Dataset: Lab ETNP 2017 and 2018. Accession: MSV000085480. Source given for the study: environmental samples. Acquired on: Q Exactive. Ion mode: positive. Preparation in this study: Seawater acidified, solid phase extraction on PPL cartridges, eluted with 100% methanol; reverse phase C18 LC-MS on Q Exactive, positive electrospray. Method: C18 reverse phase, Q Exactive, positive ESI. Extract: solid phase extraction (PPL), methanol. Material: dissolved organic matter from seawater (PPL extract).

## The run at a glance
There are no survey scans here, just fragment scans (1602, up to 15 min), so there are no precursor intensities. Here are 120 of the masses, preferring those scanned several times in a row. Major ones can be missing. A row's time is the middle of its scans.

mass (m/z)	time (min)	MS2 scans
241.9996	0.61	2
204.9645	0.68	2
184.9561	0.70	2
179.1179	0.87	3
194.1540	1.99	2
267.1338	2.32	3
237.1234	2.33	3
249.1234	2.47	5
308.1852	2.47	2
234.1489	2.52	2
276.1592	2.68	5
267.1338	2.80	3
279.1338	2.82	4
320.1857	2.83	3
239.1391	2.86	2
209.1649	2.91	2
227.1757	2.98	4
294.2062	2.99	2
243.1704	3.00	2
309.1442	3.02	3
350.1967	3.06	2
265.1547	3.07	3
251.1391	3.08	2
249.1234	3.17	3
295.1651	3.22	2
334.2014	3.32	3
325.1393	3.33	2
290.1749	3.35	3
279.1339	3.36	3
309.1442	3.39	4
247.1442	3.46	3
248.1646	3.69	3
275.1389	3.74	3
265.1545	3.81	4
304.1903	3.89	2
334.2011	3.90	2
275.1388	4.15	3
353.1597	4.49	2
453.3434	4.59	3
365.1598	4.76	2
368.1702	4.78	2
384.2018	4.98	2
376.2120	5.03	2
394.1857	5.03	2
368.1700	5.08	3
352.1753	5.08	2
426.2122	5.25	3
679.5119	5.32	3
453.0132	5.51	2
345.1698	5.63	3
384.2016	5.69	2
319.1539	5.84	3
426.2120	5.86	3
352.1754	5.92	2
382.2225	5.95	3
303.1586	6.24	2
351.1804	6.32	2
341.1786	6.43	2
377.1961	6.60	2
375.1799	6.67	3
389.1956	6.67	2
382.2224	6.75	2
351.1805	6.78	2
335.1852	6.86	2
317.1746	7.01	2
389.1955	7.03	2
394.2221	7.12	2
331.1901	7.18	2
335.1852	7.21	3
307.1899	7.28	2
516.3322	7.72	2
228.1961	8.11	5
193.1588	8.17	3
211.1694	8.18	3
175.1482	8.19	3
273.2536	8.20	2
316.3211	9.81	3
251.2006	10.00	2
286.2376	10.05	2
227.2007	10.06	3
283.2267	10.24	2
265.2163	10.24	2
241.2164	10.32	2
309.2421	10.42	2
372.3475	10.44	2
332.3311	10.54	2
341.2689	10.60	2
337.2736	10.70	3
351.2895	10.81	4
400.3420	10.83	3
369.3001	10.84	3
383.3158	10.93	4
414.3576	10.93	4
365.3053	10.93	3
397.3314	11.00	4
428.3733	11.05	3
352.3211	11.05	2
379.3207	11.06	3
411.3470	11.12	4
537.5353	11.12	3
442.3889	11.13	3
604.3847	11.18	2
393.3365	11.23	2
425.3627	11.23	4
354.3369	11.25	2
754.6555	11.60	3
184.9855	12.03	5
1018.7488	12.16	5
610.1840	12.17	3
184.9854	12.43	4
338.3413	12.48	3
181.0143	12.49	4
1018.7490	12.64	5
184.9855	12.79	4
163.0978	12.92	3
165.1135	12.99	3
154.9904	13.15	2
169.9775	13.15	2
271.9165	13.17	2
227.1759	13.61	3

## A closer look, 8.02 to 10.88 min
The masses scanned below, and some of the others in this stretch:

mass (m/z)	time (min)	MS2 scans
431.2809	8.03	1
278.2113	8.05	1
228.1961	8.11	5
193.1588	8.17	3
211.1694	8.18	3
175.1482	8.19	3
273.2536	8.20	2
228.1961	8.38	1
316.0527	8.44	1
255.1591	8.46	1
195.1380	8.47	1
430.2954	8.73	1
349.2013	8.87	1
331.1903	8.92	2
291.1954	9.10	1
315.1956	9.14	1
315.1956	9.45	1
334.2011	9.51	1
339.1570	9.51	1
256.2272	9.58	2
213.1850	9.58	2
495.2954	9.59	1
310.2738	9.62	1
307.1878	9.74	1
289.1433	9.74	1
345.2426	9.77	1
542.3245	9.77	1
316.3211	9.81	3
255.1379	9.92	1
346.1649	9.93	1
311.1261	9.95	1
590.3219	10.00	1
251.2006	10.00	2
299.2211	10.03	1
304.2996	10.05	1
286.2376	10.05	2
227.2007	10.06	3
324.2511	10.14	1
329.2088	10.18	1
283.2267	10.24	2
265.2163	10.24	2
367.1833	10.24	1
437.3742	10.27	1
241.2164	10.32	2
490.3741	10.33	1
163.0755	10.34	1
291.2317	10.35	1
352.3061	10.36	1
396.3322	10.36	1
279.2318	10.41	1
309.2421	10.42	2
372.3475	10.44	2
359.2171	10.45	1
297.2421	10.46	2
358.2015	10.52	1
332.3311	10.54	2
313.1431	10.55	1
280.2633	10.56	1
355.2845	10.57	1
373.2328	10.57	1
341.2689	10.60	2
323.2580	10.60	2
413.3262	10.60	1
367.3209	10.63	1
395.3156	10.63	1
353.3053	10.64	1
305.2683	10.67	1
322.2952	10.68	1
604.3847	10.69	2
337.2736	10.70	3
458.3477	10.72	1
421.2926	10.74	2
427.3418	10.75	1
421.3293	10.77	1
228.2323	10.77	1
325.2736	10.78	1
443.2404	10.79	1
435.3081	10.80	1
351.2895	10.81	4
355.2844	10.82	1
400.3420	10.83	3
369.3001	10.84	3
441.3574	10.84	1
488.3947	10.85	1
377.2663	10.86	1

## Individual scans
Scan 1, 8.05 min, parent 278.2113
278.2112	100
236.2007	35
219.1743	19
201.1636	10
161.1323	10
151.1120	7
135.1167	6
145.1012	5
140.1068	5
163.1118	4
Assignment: Ion C17H28NO2+, likely [M+H]+ of C17H27NO2; structure open.
Peaks:
  278.2112: precursor
  236.2007: C15H26NO+ (loss of C2H2O)
  219.1743: C15H23O+ (loss of C2H5NO)
  201.1636: C15H21+ (loss of C2H7NO2)
  163.1118: C11H15O+
  161.1323: C12H17+
  151.1120: C10H15O+
  145.1012: C11H13+
  140.1068: C8H14NO+
  135.1167: C10H15+

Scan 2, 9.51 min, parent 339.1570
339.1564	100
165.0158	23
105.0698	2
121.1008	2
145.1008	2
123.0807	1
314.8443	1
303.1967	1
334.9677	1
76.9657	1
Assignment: Composition C19H24NaO4+; not identified further. This ion alone may not settle the call.
Peaks:
  339.1564: precursor
  165.0158: C6H6NaO4+
  145.1008: C11H13+
  123.0807: C8H11O+
  121.1008: C9H13+
  105.0698: C8H9+

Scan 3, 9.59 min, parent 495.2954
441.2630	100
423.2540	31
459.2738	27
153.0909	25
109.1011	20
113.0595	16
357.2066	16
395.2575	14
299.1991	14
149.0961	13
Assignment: Composition C27H43O8+; not identified further.
Peaks:
  459.2738: C27H39O6+ (loss of 2 H2O)
  441.2630: C27H37O5+ (loss of 3 H2O)
  423.2540: C27H35O4+
  395.2575: C26H35O3+
  153.0909: C9H13O2+
  149.0961: C10H13O+
  113.0595: C6H9O2+
  109.1011: C8H13+

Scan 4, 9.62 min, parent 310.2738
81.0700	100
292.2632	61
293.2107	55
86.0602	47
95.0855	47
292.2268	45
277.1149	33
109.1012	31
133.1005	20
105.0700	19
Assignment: Composition C19H36NO2+; not identified further.
Peaks:
  292.2632: C19H34NO+ (loss of H2O)
  133.1005: C10H13+
  109.1012: C8H13+
  105.0700: C8H9+
  95.0855: C7H11+
  86.0602: C4H8NO+
  81.0700: C6H9+

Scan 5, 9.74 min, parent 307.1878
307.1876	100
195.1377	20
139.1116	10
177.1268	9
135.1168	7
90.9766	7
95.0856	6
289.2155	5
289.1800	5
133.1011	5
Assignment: Composition C16H28NaO4+; not identified further. This ion alone may not settle the call.
Peaks:
  307.1876: precursor
  195.1377: C12H19O2+
  177.1268: C12H17O+
  139.1116: C9H15O+
  135.1168: C10H15+
  133.1011: C10H13+
  95.0856: C7H11+

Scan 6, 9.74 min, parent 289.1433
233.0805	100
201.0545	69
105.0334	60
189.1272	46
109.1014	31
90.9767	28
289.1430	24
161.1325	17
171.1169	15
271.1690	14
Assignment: Composition C17H21O4+; not identified further.
Peaks:
  289.1430: precursor
  233.0805: C13H13O4+ (loss of C4H8)
  201.0545: C12H9O3+ (loss of C5H12O)
  189.1272: C13H17O+
  171.1169: C13H15+
  161.1325: C12H17+
  109.1014: C8H13+
  105.0334: C7H5O+

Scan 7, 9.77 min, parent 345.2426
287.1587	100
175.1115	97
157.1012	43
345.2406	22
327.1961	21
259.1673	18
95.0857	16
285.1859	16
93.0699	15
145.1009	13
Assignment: Best ion formula, uncertain: C22H33O3+.
Peaks:
  345.2406: precursor
  285.1859: C19H25O2+ (loss of C3H8O)
  175.1115: C12H15O+
  157.1012: C12H13+
  145.1009: C11H13+
  95.0857: C7H11+
  93.0699: C7H9+
Chance of each structure for C22H32O3 [M+H]+:
  Ambiguanol, CC(=O)C12OC1(C)CC1C3CC=C4CC(O)CCC4(C)C3CCC12C, p=0.04
  C=C1CC2(CC)C(O)CCC2C2CC=C3CC4(CCC3C12)OCCO4, p=0.04
  CC(C=O)C1CCC2C3CCC4=CC(=O)C(O)CC4(C)C3CCC12C, p=0.04
  none of these, p=0.88

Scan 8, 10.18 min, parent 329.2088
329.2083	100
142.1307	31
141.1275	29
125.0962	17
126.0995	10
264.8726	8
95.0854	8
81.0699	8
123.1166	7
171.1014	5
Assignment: Composition C19H30NaO3+; not identified further. This ion alone may not settle the call.
Peaks:
  329.2083: precursor
  171.1014: C9H15O3+
  141.1275: C9H17O+
  125.0962: C8H13O+
  123.1166: C9H15+
  95.0854: C7H11+
  81.0699: C6H9+

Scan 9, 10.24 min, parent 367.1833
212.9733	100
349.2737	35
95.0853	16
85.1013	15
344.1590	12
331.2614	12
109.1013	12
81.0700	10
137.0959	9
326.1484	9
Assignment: Fragments with one fitting formula: 137.0959 C9H13O+, 109.1013 C8H13+, 95.0853 C7H11+, 85.1013 C6H13+, 81.0700 C6H9+.

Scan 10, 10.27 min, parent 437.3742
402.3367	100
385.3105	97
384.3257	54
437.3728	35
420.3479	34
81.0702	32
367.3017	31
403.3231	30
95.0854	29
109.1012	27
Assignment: Formula C26H48N2O3 ([M+H]+), rings plus double bonds: 4. No structure assigned.
Peaks:
  437.3728: precursor
  420.3479: C26H46NO3+ (loss of NH3)
  402.3367: C26H44NO2+ (loss of H2O + NH3)
  384.3257: C26H42NO+ (loss of 2 H2O + NH3)
  109.1012: C8H13+
  95.0854: C7H11+
  81.0702: C6H9+

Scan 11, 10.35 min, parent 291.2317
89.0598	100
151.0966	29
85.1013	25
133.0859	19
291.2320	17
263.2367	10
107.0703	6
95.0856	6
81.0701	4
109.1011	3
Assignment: Composition C19H31O2+; not identified further.
Peaks:
  291.2320: precursor
  263.2367: C18H31O+ (loss of CO)
  95.0856: C7H11+
  85.1013: C6H13+

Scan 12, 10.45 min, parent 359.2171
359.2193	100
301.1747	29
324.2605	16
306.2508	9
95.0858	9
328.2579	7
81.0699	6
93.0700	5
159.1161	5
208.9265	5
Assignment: Fragments with one fitting formula: 95.0858 C7H11+, 93.0700 C7H9+, 81.0699 C6H9+.

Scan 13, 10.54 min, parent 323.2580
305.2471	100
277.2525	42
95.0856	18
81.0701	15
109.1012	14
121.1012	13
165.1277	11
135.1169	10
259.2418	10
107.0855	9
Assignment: Composition C20H35O3+; not identified further.
Peaks:
  305.2471: C20H33O2+ (loss of H2O)
  277.2525: C19H33O+ (loss of CH2O2)
  259.2418: C19H31+ (loss of CH2O2 + H2O)
  165.1277: C11H17O+
  135.1169: C10H15+
  121.1012: C9H13+
  109.1012: C8H13+
  107.0855: C8H11+
  95.0856: C7H11+
  81.0701: C6H9+

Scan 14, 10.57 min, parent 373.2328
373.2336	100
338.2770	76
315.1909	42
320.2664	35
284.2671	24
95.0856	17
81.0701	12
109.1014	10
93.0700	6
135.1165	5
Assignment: Fragments with one fitting formula: 135.1165 C10H15+, 109.1014 C8H13+, 95.0856 C7H11+, 93.0700 C7H9+, 81.0701 C6H9+.

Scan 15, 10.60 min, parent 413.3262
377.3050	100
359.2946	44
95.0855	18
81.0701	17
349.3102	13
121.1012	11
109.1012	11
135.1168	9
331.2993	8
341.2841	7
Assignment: Ion C24H45O5+, likely [M+H]+ of C24H44O5; structure open.
Peaks:
  377.3050: C24H41O3+ (loss of 2 H2O)
  359.2946: C24H39O2+ (loss of 3 H2O)
  349.3102: C23H41O2+ (loss of CH2O2 + H2O)
  341.2841: C24H37O+
  331.2993: C23H39O+
  135.1168: C10H15+
  121.1012: C9H13+
  109.1012: C8H13+
  95.0855: C7H11+
  81.0701: C6H9+

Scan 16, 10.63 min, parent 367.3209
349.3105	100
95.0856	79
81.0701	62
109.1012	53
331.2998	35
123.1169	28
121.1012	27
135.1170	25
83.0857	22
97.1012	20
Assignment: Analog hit: FA 20:2 | [M+H]+ | delta +58.0419 | +C3H6O. So [M+H]+ of C23H42O3. Treat the relationship as a lead only.
Peaks:
  349.3105: C23H41O2+ (loss of H2O)
  331.2998: C23H39O+ (loss of 2 H2O)
  135.1170: C10H15+
  123.1169: C9H15+
  121.1012: C9H13+
  109.1012: C8H13+
  97.1012: C7H13+
  95.0856: C7H11+
  83.0857: C6H11+
  81.0701: C6H9+

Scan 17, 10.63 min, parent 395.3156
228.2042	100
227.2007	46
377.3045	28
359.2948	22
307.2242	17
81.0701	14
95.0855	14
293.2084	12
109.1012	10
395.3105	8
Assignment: Appears at about the same time as scan 15, and the two masses fit one molecule, C24H44O5, as [M+H]+ there and [M+H-H2O]+ here. So this ion is probably C24H43O4+.

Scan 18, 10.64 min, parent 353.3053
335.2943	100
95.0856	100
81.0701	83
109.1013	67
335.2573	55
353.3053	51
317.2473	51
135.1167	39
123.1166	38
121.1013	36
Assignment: Composition C22H41O3+; not identified further.
Peaks:
  353.3053: precursor
  335.2943: C22H39O2+ (loss of H2O)
  135.1167: C10H15+
  123.1166: C9H15+
  121.1013: C9H13+
  109.1013: C8H13+
  95.0856: C7H11+
  81.0701: C6H9+

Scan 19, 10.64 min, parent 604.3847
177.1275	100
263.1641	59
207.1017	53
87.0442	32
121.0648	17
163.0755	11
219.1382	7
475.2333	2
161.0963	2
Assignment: Likely Cc1cc(CCC(=O)OCCOCCOCCOC(=O)CCc2cc(C)c(O)c(C(C)(C)C)c2)cc(C(C)(C)C)c1O (C34H50O8, [M+NH4]+). Likely class: Benzene and substituted derivatives.
Peaks:
  263.1641: C16H23O3+ from *CCOC(=O)CCc1cc(C)c(O)c(C(C)(C)C)c1
  219.1382: C14H19O2+ from *C(=O)CCc1cc(C)c(O)c(C(C)(C)C)c1
  207.1017: C12H15O3+
  177.1275: C12H17O+ from *Cc1cc(C)c(O)c(C(C)(C)C)c1
  163.0755: C10H11O2+
  121.0648: C8H9O+
  87.0442: C4H7O2+
Chance of each structure for C34H50O8 [M+NH4]+:
  Cc1cc(CCC(=O)OCCOCCOCCOC(=O)CCc2cc(C)c(O)c(C(C)(C)C)c2)cc(C(C)(C)C)c1O, p=0.85
  none of these, p=0.15

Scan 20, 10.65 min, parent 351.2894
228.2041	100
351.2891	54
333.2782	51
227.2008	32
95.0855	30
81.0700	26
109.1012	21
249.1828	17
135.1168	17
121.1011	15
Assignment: Composition C22H39O3+; not identified further. A better scan would help confirm this.
Peaks:
  351.2891: precursor
  333.2782: C22H37O2+ (loss of H2O)
  227.2008: C14H27O2+
  135.1168: C10H15+
  121.1011: C9H13+
  109.1012: C8H13+
  95.0855: C7H11+
  81.0700: C6H9+

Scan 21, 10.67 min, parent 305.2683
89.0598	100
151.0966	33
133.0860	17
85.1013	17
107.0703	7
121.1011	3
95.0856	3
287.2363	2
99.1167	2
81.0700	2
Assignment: Likely 2-[2-(2-undecoxyethoxy)ethoxy]ethanol, CCCCCCCCCCCOCCOCCOCCO or a close isomer (C17H36O4, [M+H]+). Likely class: Organooxygen compounds.
Peaks:
  151.0966: C6H15O4+
  107.0703: C4H11O3+
  85.1013: C6H13+

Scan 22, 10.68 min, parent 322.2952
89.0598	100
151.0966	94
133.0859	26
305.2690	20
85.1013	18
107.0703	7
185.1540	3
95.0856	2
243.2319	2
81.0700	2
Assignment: Appears at about the same time as scan 21, and together they fit one molecule, C17H36O4, as [M+H]+ there and [M+NH4]+ here. Tentatively 2-[2-(2-undecoxyethoxy)ethoxy]ethanol, CCCCCCCCCCCOCCOCCOCCO or a related isomer (C17H36O4, [M+NH4]+). Likely class: Organooxygen compounds.
Peaks:
  305.2690: C17H37O4+ (loss of NH3)
  151.0966: C6H15O4+
  107.0703: C4H11O3+
  85.1013: C6H13+

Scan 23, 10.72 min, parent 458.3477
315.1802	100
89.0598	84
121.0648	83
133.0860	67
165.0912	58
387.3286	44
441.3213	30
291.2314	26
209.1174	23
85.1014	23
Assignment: Ion C25H48NO6+, likely [M+NH4]+ of C25H44O6; structure open. Likely class: Benzene and substituted derivatives.
Peaks:
  441.3213: C25H45O6+ (loss of NH3)
  315.1802: C16H27O6+
  209.1174: C12H17O3+
  165.0912: C10H13O2+
  121.0648: C8H9O+
  85.1014: C6H13+
Chance of each structure for C25H44O6 [M+NH4]+:
  CCCCCCC(C)(C)c1ccc(OCCOCCOCCOCCOCCO)cc1, p=0.28
  CCCCCCCCCc1ccc(OCCOCCOCCOCCOCCO)cc1, p=0.14
  none of these, p=0.58

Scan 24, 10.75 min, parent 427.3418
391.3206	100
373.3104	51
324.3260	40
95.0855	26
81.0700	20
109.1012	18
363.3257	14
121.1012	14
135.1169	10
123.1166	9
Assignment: Ion C25H47O5+, likely [M+H]+ of C25H46O5; structure open.
Peaks:
  391.3206: C25H43O3+ (loss of 2 H2O)
  373.3104: C25H41O2+ (loss of 3 H2O)
  363.3257: C24H43O2+ (loss of CH2O2 + H2O)
  135.1169: C10H15+
  123.1166: C9H15+
  121.1012: C9H13+
  109.1012: C8H13+
  95.0855: C7H11+
  81.0700: C6H9+

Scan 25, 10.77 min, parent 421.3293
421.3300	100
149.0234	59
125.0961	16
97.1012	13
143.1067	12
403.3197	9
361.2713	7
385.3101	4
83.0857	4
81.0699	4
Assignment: Neutral losses: H2O to 403.3197. Fragments with one fitting formula: 143.1067 C8H15O2+, 125.0961 C8H13O+, 97.1012 C7H13+, 83.0857 C6H11+, 81.0699 C6H9+. Tentative formulas, best first: C24H46NaO4+, score 0.29.

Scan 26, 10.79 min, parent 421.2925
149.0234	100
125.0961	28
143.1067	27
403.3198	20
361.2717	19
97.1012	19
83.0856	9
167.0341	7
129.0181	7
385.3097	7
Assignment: Best ion formula, uncertain: C23H42NaO5+. This ion alone may not settle the call.

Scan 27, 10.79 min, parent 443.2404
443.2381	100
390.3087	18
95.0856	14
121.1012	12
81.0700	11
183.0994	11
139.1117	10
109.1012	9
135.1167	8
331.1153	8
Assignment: Best ion formula, uncertain: C24H36NaO6+.
Peaks:
  443.2381: precursor
  331.1153: C16H20NaO6+
  183.0994: C8H16NaO3+
  139.1117: C9H15O+
  135.1167: C10H15+
  121.1012: C9H13+
  109.1012: C8H13+
  95.0856: C7H11+
  81.0700: C6H9+

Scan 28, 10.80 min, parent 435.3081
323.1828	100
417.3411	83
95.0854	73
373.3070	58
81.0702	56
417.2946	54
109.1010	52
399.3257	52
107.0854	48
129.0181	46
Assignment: Fragments with one fitting formula: 129.0181 C5H5O4+, 109.1010 C8H13+, 107.0854 C8H11+, 95.0854 C7H11+, 81.0702 C6H9+.

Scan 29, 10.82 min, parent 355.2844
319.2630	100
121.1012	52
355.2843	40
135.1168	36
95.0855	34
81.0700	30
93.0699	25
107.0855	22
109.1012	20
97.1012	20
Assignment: Level 3: related to the [M+H]+ ion of 11-deoxy Prostaglandin F1-beta, CCCCCC(O)C=CC1CCC(O)C1CCCCCCC(=O)O, with +CH2 (+14.0157 Da). So [M+H]+ of C21H38O4. Treat the relationship as a lead only.
Peaks:
  355.2843: precursor
  319.2630: C21H35O2+ (loss of 2 H2O)
  135.1168: C10H15+
  121.1012: C9H13+
  109.1012: C8H13+
  107.0855: C8H11+
  97.1012: C7H13+
  95.0855: C7H11+
  93.0699: C7H9+
  81.0700: C6H9+

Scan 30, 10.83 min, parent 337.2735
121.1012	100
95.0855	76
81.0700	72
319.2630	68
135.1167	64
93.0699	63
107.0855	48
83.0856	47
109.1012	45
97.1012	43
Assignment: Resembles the [M+H]+ spectrum of FA 20:2 (m/z 309.2788); the precursor differs by +CO. Likely C21H36O3, observed as [M+H]+. The formula is firmer than the structure.
Peaks:
  319.2630: C21H35O2+ (loss of H2O)
  135.1167: C10H15+
  121.1012: C9H13+
  109.1012: C8H13+
  107.0855: C8H11+
  97.1012: C7H13+
  95.0855: C7H11+
  93.0699: C7H9+
  83.0856: C6H11+
  81.0700: C6H9+

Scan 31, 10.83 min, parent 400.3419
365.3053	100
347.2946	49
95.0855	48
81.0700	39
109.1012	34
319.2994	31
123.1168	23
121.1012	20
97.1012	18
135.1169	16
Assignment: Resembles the [M+NH4]+ spectrum of Nephrosteranic acid (CCCCCCCCCCCC1OC(=O)C(C)C1C(=O)O, m/z 316.2482); the precursor differs by +C6H12. So [M+NH4]+ of C23H42O4. The link is tentative.
Peaks:
  365.3053: C23H41O3+ (loss of H2O + NH3)
  347.2946: C23H39O2+ (loss of 2 H2O + NH3)
  319.2994: C22H39O+
  135.1169: C10H15+
  123.1168: C9H15+
  121.1012: C9H13+
  109.1012: C8H13+
  97.1012: C7H13+
  95.0855: C7H11+
  81.0700: C6H9+

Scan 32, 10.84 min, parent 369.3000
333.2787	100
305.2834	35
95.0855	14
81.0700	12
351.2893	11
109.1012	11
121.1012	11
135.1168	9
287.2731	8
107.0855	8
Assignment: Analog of FA 18:2; mass difference +88.0524, +C4H8O2. Likely C22H40O4, observed as [M+H]+. Treat the relationship as a lead only.
Peaks:
  351.2893: C22H39O3+ (loss of H2O)
  333.2787: C22H37O2+ (loss of 2 H2O)
  135.1168: C10H15+
  121.1012: C9H13+
  109.1012: C8H13+
  107.0855: C8H11+
  95.0855: C7H11+
  81.0700: C6H9+

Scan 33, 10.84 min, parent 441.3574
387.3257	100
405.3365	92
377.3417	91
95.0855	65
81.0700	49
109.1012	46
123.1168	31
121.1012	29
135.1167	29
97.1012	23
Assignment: Ion C26H49O5+, likely [M+H]+ of C26H48O5; structure open.
Peaks:
  405.3365: C26H45O3+ (loss of 2 H2O)
  387.3257: C26H43O2+ (loss of 3 H2O)
  377.3417: C25H45O2+ (loss of CH2O2 + H2O)
  135.1167: C10H15+
  123.1168: C9H15+
  121.1012: C9H13+
  109.1012: C8H13+
  97.1012: C7H13+
  95.0855: C7H11+
  81.0700: C6H9+

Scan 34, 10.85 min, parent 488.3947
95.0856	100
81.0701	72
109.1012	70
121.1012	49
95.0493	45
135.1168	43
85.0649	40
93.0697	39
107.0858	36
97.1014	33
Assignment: Ion C27H54NO6+, likely [M+NH4]+ of C27H50O6; structure open.
Peaks:
  135.1168: C10H15+
  121.1012: C9H13+
  109.1012: C8H13+
  107.0858: C8H11+
  97.1014: C7H13+
  95.0856: C7H11+
  95.0493: C6H7O+
  93.0697: C7H9+
  85.0649: C5H9O+
  81.0701: C6H9+

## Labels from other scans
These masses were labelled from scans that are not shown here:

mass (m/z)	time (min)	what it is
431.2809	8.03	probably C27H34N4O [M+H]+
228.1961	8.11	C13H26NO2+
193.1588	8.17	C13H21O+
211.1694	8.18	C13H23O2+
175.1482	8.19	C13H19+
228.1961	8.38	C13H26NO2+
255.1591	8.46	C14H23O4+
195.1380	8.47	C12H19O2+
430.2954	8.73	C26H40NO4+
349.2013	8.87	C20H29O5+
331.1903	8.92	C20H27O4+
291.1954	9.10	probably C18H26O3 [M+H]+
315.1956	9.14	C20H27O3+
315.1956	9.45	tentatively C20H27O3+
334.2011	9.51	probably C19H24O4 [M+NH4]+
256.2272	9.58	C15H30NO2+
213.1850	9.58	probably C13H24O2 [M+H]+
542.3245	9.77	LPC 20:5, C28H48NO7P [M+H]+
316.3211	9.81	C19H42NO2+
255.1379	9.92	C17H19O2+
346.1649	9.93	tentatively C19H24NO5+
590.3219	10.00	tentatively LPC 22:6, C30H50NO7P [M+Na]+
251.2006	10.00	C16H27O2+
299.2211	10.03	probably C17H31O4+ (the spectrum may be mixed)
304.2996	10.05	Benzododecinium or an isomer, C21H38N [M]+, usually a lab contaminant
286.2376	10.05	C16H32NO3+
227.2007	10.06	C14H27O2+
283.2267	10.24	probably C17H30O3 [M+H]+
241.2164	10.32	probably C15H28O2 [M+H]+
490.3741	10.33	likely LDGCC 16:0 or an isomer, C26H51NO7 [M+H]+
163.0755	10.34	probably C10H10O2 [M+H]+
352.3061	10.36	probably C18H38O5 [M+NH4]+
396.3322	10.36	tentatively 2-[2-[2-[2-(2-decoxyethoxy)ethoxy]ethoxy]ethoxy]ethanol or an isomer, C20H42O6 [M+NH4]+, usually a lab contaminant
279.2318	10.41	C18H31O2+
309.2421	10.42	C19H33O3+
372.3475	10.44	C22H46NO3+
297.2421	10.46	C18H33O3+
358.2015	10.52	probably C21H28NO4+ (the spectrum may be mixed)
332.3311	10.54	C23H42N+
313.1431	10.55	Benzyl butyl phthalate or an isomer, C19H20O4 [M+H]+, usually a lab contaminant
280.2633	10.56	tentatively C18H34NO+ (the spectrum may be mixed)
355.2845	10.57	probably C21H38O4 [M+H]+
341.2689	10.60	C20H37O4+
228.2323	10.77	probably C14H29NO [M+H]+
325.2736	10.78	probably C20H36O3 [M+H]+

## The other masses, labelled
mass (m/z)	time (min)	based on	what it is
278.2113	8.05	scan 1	probably C17H27NO2 [M+H]+
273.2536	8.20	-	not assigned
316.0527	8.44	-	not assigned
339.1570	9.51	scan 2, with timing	probably [M+Na]+ of the molecule that gives 334.2011 (C19H24O4)
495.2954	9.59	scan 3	C27H43O8+
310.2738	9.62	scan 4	C19H36NO2+
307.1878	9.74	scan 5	probably C16H28NaO4+
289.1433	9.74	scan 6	C17H21O4+
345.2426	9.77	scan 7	tentatively C22H33O3+
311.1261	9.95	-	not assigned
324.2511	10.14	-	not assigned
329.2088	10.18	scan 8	probably C19H30NaO3+
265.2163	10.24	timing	probably [M+H-H2O]+ of the molecule that gives 283.2267 (C17H30O3)
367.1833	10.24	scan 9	not assigned
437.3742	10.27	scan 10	probably C26H48N2O3 [M+H]+
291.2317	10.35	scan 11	C19H31O2+
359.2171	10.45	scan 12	not assigned
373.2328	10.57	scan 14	not assigned
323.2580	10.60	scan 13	C20H35O3+
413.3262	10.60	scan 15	probably C24H44O5 [M+H]+
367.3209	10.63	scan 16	probably C23H42O3 [M+H]+
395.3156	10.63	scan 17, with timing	probably [M+H-H2O]+ of the molecule that gives 413.3262 (C24H44O5)
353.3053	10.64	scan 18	C22H41O3+
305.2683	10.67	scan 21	likely 2-[2-(2-undecoxyethoxy)ethoxy]ethanol or an isomer, C17H36O4 [M+H]+, usually a lab contaminant
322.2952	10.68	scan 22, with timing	probably [M+NH4]+ of the molecule that gives 305.2683 (likely 2-[2-(2-undecoxyethoxy)ethoxy]ethanol or an isomer), usually a lab contaminant
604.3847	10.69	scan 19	likely Cc1cc(CCC(=O)OCCOCCOCCOC(=O)CCc2cc(C)c(O)c(C(C)(C)C)c2)cc(C(C)(C)C)c1O, C34H50O8 [M+NH4]+, usually a lab contaminant
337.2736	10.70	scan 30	probably C21H36O3 [M+H]+
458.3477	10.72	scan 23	probably C25H44O6 [M+NH4]+
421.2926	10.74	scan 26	tentatively C23H42NaO5+
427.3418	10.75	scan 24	probably C25H46O5 [M+H]+
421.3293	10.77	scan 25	not assigned
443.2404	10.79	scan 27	tentatively C24H36NaO6+
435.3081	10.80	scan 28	not assigned
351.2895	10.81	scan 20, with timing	probably [M+H-H2O]+ of the molecule that gives 369.3001 (C22H40O4)
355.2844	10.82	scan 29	probably C21H38O4 [M+H]+
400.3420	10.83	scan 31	probably C23H42O4 [M+NH4]+
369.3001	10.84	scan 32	probably C22H40O4 [M+H]+
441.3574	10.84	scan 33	probably C26H48O5 [M+H]+
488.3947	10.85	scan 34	probably C27H50O6 [M+NH4]+
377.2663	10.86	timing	probably [M+Na]+ of the molecule that gives 355.2844 (C21H38O4)

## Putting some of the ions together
- At 9.51 min, 2 masses probably come from one molecule, C19H24O4: 334.2011 [M+NH4]+ and 339.1570 [M+Na]+.
- At 10.24 min, 2 masses probably come from one molecule, C17H30O3: 283.2267 [M+H]+ and 265.2163 [M+H-H2O]+.
- At 10.60 min, 2 masses probably come from one molecule, C24H44O5: 413.3262 [M+H]+ and 395.3156 [M+H-H2O]+.
- At 10.67 min, 2 masses probably come from one molecule, likely 2-[2-(2-undecoxyethoxy)ethoxy]ethanol or an isomer (C17H36O4), usually a lab contaminant: 305.2683 [M+H]+ and 322.2952 [M+NH4]+.
- At 10.82 min, 2 masses probably come from one molecule, C21H38O4: 355.2844 [M+H]+ and 377.2663 [M+Na]+.
- At 10.84 min, 2 masses probably come from one molecule, C22H40O4: 369.3001 [M+H]+ and 351.2895 [M+H-H2O]+.